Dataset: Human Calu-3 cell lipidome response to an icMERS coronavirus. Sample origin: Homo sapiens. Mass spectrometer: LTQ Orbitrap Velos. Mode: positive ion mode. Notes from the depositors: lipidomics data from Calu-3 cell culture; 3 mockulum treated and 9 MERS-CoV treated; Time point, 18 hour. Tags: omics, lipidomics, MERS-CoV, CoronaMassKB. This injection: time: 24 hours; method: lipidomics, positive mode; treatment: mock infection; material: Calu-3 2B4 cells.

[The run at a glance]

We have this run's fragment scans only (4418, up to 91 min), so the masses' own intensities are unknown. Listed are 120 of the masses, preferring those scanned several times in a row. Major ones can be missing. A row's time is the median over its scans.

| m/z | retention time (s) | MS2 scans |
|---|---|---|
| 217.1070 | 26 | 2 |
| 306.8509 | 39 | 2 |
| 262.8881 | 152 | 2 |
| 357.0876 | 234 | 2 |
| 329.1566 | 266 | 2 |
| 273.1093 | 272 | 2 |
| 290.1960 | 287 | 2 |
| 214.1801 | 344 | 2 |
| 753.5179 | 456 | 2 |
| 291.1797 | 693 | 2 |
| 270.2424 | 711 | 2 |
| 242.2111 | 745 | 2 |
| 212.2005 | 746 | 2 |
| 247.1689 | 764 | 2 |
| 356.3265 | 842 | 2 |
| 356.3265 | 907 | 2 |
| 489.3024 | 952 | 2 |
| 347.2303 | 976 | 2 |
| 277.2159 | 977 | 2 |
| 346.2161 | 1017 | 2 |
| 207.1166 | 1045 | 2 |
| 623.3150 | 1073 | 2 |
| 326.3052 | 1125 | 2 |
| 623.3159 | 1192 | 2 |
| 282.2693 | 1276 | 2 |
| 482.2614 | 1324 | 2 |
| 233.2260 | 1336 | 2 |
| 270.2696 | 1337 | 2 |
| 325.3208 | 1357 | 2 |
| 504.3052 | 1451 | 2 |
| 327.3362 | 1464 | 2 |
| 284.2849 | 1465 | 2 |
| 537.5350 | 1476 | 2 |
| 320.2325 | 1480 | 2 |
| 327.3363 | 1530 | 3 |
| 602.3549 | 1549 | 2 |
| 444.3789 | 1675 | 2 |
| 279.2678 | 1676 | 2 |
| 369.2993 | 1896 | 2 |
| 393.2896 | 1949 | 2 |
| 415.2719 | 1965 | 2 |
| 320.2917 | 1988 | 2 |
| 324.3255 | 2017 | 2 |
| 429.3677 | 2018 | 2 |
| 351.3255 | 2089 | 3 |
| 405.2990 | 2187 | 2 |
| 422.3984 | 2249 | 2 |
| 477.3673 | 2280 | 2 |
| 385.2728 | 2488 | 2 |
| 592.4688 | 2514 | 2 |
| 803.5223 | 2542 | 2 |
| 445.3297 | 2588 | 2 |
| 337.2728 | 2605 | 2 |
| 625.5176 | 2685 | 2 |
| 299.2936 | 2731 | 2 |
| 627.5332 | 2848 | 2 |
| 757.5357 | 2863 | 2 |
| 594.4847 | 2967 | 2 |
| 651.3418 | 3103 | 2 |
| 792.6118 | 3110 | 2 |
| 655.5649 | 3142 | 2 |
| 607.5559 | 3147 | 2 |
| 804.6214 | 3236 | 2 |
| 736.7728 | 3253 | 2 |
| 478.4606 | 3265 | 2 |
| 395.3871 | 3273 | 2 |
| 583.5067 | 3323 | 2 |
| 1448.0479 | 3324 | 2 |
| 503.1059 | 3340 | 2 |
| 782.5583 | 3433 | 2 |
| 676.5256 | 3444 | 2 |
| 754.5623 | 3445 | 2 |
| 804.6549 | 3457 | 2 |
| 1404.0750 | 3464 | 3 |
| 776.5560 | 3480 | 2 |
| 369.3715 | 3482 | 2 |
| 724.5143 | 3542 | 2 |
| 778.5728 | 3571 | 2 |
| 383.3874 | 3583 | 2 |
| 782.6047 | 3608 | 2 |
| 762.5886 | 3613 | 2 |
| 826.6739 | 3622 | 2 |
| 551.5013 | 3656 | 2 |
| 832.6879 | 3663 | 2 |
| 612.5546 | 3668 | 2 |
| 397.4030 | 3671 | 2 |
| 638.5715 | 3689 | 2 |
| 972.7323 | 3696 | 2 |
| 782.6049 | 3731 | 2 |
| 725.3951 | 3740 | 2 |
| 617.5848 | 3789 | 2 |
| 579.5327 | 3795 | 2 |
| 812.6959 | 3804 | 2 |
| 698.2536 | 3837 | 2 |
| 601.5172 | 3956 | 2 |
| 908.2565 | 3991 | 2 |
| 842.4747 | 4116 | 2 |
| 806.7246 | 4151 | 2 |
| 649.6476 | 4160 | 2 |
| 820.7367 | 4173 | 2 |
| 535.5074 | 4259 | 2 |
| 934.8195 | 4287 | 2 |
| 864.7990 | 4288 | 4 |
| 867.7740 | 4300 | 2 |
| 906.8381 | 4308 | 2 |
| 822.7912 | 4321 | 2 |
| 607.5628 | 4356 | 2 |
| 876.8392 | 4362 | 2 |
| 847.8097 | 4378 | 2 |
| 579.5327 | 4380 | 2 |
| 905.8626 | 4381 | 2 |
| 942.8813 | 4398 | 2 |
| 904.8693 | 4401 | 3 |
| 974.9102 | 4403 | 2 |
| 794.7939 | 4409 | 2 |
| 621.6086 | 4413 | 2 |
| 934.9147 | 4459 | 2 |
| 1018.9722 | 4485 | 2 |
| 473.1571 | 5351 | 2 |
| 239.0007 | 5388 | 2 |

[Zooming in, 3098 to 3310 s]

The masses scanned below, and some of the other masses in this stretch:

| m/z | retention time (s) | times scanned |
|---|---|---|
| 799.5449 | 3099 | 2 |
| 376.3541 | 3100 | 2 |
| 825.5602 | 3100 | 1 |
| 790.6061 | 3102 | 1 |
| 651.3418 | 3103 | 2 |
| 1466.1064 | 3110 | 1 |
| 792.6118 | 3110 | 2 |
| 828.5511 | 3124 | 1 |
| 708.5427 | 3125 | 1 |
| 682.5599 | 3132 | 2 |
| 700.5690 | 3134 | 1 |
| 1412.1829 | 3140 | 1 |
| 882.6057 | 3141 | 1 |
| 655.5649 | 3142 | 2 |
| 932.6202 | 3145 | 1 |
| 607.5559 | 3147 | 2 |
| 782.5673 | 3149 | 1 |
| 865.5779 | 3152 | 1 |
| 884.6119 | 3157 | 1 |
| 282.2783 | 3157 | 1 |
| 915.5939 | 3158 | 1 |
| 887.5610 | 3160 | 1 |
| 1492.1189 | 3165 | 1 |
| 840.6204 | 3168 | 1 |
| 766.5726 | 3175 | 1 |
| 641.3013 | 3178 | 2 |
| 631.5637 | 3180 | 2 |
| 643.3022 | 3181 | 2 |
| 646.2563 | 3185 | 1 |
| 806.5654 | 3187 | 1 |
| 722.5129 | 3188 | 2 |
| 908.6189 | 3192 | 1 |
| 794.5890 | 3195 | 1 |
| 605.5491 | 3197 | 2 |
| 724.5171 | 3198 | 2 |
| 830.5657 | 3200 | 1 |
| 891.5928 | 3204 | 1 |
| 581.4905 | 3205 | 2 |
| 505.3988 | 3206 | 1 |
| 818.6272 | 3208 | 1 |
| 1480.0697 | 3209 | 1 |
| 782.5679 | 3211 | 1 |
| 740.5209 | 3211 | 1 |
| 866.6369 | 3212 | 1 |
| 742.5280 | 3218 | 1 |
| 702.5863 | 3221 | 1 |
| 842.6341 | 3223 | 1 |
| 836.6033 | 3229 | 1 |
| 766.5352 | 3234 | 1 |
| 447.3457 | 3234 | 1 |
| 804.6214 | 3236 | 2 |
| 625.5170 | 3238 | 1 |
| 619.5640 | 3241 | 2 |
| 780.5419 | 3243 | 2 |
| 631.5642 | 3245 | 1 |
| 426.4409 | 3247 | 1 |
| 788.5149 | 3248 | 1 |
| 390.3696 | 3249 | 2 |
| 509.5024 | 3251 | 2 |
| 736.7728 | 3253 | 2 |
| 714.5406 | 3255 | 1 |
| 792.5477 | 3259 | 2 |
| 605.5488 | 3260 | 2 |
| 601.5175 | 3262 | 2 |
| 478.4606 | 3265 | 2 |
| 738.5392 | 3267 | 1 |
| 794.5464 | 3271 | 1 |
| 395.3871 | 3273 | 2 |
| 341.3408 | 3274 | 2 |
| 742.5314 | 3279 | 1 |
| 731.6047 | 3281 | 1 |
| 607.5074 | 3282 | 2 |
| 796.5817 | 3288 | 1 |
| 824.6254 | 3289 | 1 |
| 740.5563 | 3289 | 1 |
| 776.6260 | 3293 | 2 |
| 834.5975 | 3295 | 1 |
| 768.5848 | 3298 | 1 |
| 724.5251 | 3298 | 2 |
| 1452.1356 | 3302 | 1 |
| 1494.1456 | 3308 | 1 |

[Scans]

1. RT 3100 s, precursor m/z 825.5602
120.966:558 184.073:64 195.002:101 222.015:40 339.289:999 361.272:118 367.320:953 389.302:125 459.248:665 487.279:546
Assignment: Tentative composition C44H83NaO10P+.
Annotated peaks:
  487.279: C23H45NaO7P+
  459.248: C21H41NaO7P+
  389.302: C23H42NaO3+
  367.320: C23H43O3+
  361.272: C21H38NaO3+
  339.289: C21H39O3+
  195.002: C3H9NaO6P+

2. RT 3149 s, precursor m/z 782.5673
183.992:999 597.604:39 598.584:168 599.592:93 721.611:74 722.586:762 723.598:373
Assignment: Likely the lipid PC 36:4 (C44H80NO8P, [M+H]+).
Annotated peaks:
  183.992: C7H5O4P+•

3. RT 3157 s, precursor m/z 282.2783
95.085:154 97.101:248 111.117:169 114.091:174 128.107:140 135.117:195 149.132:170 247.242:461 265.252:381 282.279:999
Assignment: Tentatively the lipid FA 18:1 amide (C18H35NO, [M+H]+).
Annotated peaks:
  282.279: C18H36NO+ (precursor)
  265.252: C18H33O+ (NH3 lost)
  247.242: C18H31+ (H2O + NH3 lost)
  149.132: C11H17+
  135.117: C10H15+
  128.107: C7H14NO+
  114.091: C6H12NO+
  111.117: C8H15+
  97.101: C7H13+
  95.085: C7H11+

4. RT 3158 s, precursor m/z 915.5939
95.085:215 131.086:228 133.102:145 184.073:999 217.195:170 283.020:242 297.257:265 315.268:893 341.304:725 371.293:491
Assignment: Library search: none. Formula: undetermined. Low-mass fragments fit 133.102 C10H13+, 131.086 C10H11+, 95.085 C7H11+.

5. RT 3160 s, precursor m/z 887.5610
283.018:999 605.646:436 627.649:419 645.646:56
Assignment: Likely the lipid PI 36:1 (C45H85O13P, [M+Na]+).
Annotated peaks:
  283.018: C6H13NaO9P+

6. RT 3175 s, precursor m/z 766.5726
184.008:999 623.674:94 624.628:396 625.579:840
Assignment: Tentative composition C44H81NO7P+. A better scan would help confirm this.
Annotated peaks:
  625.579: C42H75NO2+•

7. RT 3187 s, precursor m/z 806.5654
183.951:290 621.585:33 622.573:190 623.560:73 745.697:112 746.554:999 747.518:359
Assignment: Tentative composition C46H81NO8P+. A better scan would help confirm this.

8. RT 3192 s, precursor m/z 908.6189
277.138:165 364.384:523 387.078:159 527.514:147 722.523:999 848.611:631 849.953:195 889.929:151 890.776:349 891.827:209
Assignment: Tentative composition C47H91NO13P+. Another ion of the same compound would help confirm this.

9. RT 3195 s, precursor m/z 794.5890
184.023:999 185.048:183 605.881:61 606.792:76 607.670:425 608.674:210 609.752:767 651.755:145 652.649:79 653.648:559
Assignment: Tentative composition C42H85NO10P+. Some main peaks are unassigned, so the spectrum may be mixed.

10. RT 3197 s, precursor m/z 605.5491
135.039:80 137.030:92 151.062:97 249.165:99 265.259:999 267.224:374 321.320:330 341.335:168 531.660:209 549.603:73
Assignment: Tentative composition C39H73O4+. Some main peaks are unassigned, so the spectrum may be mixed.

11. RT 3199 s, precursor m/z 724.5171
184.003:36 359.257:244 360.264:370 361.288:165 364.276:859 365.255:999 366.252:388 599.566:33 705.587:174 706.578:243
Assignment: Tentative composition C41H73NO7P+. The selected precursor is its M+2 isotope peak.

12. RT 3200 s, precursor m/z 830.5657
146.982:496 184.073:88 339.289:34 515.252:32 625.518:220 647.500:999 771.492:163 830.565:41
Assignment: C46H82NNaO8P+; most likely C46H82NO8P as [M+Na]+. No structure assigned.
Annotated peaks:
  830.565: C46H82NNaO8P+ (precursor)
  771.492: C43H73NaO8P+ (C3H9N lost)
  146.982: C2H5NaO4P+

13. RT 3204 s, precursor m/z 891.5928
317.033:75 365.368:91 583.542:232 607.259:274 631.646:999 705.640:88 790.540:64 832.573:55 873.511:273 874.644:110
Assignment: Tentative composition C47H88O13P+. A better scan would help confirm this. Some main peaks are unassigned, so the spectrum may be mixed.

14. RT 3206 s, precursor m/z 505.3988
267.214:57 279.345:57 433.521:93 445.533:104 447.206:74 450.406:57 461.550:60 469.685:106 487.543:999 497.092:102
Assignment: Tentative composition C30H53N2O4+. A better scan would help confirm this. Some main peaks are unassigned, so the spectrum may be mixed.

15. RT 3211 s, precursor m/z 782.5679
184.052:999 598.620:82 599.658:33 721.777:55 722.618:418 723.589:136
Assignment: Likely the lipid PC 36:4 (C44H80NO8P, [M+H]+).

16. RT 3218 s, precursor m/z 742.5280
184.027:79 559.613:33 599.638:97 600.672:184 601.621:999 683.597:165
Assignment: Composition C41H75NO8P+; not identified further. The selected precursor is its M+2 isotope peak.

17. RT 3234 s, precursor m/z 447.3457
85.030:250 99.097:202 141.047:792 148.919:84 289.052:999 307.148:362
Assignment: Tentative composition C28H47O4+. A better scan would help confirm this. Some main peaks are unassigned, so the spectrum may be mixed.

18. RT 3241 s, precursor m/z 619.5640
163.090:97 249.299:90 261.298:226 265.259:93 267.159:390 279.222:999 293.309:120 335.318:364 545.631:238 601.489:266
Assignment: Tentative composition C40H75O4+. Some main peaks are unassigned, so the spectrum may be mixed.

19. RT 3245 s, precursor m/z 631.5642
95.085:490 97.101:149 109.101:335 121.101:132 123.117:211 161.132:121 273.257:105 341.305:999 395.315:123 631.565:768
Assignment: C41H75O4+; most likely C41H76O5 as [M+H-H2O]+. No structure assigned. Likely class: Glycerolipids.
Annotated peaks:
  631.565: C41H75O4+ (precursor)
  395.315: C24H43O4+
  341.305: C21H41O3+
  273.257: C20H33+
  161.132: C12H17+
  123.117: C9H15+
  121.101: C9H13+
  109.101: C8H13+
  97.101: C7H13+
  95.085: C7H11+

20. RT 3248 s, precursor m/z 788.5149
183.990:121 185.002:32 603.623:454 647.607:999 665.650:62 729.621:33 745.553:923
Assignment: Tentative composition C43H76NNaO8P+. A better scan would help confirm this. Some main peaks are unassigned, so the spectrum may be mixed.

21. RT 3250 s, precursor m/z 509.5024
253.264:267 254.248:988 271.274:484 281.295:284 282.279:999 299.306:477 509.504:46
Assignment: [M+H]+ of C32H64N2O2; probably N-[2-(tetradecanoylamino)ethyl]hexadecanamide, CCCCCCCCCCCCCCCC(=O)NCCNC(=O)CCCCCCCCCCCCC or a near isomer.
Annotated peaks:
  509.504: C32H65N2O2+ (precursor)
  299.306: C18H39N2O+
  282.279: C18H36NO+
  281.295: C18H37N2+
  271.274: C16H35N2O+
  254.248: C16H32NO+
  253.264: C16H33N2+

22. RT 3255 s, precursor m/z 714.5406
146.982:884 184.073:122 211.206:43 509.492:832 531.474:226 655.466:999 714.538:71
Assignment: Likely the lipid PC O-30:0 (C38H78NO7P, [M+Na]+).
Annotated peaks:
  714.538: C38H78NNaO7P+ (precursor)
  655.466: C35H69NaO7P+ (C3H9N lost)
  531.474: C33H64NaO3+
  509.492: C33H65O3+
  211.206: C14H27O+
  146.982: C2H5NaO4P+

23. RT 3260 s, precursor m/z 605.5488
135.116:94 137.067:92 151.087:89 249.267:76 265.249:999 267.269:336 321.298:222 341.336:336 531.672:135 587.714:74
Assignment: Tentative composition C39H73O4+. Some main peaks are unassigned, so the spectrum may be mixed.

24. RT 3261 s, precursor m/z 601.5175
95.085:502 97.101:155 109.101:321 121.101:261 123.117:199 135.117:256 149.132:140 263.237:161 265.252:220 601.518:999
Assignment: C39H69O4+; most likely C39H70O5 as [M+H-H2O]+. No structure assigned.
Annotated peaks:
  601.518: C39H69O4+ (precursor)
  265.252: C18H33O+
  263.237: C18H31O+
  149.132: C11H17+
  135.117: C10H15+
  123.117: C9H15+
  121.101: C9H13+
  109.101: C8H13+
  97.101: C7H13+
  95.085: C7H11+

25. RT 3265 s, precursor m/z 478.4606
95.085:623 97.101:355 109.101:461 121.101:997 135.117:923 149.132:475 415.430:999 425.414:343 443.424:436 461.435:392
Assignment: Composition C31H60NO2+; not identified further.
Annotated peaks:
  461.435: C31H57O2+ (NH3 lost)
  443.424: C31H55O+ (H2O + NH3 lost)
  425.414: C31H53+ (2 H2O + NH3 lost)
  415.430: C30H55+ (CH5NO2 lost)
  149.132: C11H17+
  135.117: C10H15+
  121.101: C9H13+
  109.101: C8H13+
  97.101: C7H13+
  95.085: C7H11+

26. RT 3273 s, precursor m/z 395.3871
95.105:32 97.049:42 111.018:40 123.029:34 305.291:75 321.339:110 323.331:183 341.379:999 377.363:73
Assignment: Tentative composition C26H51O2+.

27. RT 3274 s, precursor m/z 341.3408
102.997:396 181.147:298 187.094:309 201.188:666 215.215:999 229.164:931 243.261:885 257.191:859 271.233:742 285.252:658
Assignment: Composition C22H45O2+; not identified further. A better scan would help confirm this. Some main peaks are unassigned, so the spectrum may be mixed.

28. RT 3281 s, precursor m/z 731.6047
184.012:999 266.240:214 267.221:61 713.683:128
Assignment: Composition C41H84N2O6P+; not identified further. A better scan would help confirm this.

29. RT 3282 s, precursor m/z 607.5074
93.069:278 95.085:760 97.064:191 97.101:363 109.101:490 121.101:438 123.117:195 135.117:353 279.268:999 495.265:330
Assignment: Tentative composition C41H67O3+.
Annotated peaks:
  279.268: C19H35O+
  135.117: C10H15+
  123.117: C9H15+
  121.101: C9H13+
  109.101: C8H13+
  97.101: C7H13+
  97.064: C6H9O+
  95.085: C7H11+
  93.069: C7H9+

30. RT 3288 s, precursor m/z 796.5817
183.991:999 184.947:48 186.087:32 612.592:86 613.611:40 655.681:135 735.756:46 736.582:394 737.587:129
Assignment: Tentative composition C45H83NO8P+. A better scan would help confirm this.

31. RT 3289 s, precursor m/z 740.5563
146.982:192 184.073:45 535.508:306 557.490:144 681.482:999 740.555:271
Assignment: Tentatively the lipid PC O-32:1 (C40H80NO7P, [M+Na]+).
Annotated peaks:
  740.555: C40H80NNaO7P+ (precursor)
  681.482: C37H71NaO7P+ (C3H9N lost)
  146.982: C2H5NaO4P+

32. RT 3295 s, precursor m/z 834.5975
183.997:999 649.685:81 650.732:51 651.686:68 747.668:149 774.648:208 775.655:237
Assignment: Tentative composition C48H85NO8P+. A better scan would help confirm this. Some main peaks are unassigned, so the spectrum may be mixed.

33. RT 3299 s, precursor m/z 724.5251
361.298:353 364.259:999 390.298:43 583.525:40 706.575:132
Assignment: Tentative composition C41H75NO7P+. Likely class: Glycerophospholipids.
Annotated peaks:
  390.298: C24H40NO3+
  364.259: C22H36O4+•
  361.298: C23H39NO2+•

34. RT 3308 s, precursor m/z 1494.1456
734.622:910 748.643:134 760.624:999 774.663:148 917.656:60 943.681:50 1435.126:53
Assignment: Tentative composition C80H164N2NaO16P2+. Another ion of the same compound would help confirm this. Some main peaks are unassigned, so the spectrum may be mixed.

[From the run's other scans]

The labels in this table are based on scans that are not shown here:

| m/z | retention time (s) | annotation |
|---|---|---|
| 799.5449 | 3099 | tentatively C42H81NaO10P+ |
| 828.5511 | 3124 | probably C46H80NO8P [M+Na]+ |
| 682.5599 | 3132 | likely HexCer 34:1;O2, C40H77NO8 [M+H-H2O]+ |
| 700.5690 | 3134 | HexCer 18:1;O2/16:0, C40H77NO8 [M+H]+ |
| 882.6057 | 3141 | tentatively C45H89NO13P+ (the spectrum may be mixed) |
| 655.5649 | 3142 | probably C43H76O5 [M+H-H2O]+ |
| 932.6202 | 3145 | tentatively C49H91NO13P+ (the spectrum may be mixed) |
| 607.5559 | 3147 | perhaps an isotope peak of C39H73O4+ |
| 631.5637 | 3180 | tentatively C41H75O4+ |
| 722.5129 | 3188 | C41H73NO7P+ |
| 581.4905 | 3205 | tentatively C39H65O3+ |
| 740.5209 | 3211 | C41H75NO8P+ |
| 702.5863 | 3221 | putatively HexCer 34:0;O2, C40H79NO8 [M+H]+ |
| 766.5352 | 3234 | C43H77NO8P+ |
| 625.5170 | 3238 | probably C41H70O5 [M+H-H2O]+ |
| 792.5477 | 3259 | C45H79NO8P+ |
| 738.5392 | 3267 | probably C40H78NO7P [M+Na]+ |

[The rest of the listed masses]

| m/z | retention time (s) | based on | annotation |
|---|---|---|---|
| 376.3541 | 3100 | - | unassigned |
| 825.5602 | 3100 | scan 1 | tentatively C44H83NaO10P+ |
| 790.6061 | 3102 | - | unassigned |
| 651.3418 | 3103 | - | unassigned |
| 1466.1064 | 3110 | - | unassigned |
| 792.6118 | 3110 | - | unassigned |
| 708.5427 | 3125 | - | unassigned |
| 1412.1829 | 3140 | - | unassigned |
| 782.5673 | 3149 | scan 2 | likely PC 36:4, C44H80NO8P [M+H]+ |
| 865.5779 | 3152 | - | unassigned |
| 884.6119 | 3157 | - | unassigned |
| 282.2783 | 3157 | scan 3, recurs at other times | tentatively FA 18:1 amide, C18H35NO [M+H]+, usually a lab contaminant (perhaps background, or a peak's tail) |
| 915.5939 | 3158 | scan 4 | unassigned |
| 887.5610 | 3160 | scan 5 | likely PI 36:1, C45H85O13P [M+Na]+ |
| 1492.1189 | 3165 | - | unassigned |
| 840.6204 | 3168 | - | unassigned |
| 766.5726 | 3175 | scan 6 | tentatively C44H81NO7P+ |
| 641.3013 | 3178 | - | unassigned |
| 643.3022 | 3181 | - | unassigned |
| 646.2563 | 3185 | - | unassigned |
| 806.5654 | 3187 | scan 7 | tentatively C46H81NO8P+ |
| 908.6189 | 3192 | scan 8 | tentatively C47H91NO13P+ |
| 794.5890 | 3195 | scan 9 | tentatively C42H85NO10P+ (the spectrum may be mixed) |
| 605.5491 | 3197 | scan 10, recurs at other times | tentatively C39H73O4+ (the spectrum may be mixed) (perhaps background, or a peak's tail) |
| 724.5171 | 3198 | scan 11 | perhaps an isotope peak of C41H73NO7P+ |
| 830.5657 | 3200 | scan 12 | probably C46H82NO8P [M+Na]+ |
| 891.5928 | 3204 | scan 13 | tentatively C47H88O13P+ (the spectrum may be mixed) |
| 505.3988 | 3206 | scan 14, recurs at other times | tentatively C30H53N2O4+ (the spectrum may be mixed) (perhaps background, or a peak's tail) |
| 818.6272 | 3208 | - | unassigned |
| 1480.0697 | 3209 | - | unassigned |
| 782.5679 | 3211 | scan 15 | likely PC 36:4, C44H80NO8P [M+H]+ |
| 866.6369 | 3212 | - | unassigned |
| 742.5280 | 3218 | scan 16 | perhaps an isotope peak of C41H75NO8P+ |
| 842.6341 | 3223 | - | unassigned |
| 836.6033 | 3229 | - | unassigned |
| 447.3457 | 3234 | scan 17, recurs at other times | tentatively C28H47O4+ (the spectrum may be mixed) (perhaps background, or a peak's tail) |
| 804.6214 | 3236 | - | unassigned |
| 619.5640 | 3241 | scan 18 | tentatively C40H75O4+ (the spectrum may be mixed) |
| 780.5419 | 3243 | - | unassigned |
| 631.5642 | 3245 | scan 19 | probably C41H76O5 [M+H-H2O]+ |
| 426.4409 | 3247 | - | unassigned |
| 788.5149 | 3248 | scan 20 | tentatively C43H76NNaO8P+ (the spectrum may be mixed) |
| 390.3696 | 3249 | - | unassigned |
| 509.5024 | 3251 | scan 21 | likely N-[2-(tetradecanoylamino)ethyl]hexadecanamide or an isomer, C32H64N2O2 [M+H]+, usually a lab contaminant |
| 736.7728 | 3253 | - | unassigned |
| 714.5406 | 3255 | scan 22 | likely PC O-30:0, C38H78NO7P [M+Na]+ |
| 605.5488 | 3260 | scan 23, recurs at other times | tentatively C39H73O4+ (the spectrum may be mixed) (perhaps background, or a peak's tail) |
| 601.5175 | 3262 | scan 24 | probably C39H70O5 [M+H-H2O]+ |
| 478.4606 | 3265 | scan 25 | C31H60NO2+ |
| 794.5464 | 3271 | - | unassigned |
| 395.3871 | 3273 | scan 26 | tentatively C26H51O2+ |
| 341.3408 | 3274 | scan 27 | probably C22H45O2+ (the spectrum may be mixed) |
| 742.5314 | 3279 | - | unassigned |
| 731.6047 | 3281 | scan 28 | probably C41H84N2O6P+ |
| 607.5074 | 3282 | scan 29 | tentatively C41H67O3+ |
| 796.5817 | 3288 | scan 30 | tentatively C45H83NO8P+ |
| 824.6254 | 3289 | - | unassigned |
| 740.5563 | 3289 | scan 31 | tentatively PC O-32:1, C40H80NO7P [M+Na]+ |
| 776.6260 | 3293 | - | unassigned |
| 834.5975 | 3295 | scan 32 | tentatively C48H85NO8P+ (the spectrum may be mixed) |
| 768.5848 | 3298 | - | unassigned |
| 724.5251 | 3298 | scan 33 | tentatively C41H75NO7P+ |
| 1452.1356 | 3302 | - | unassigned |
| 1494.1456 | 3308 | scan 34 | tentatively C80H164N2NaO16P2+ (the spectrum may be mixed) |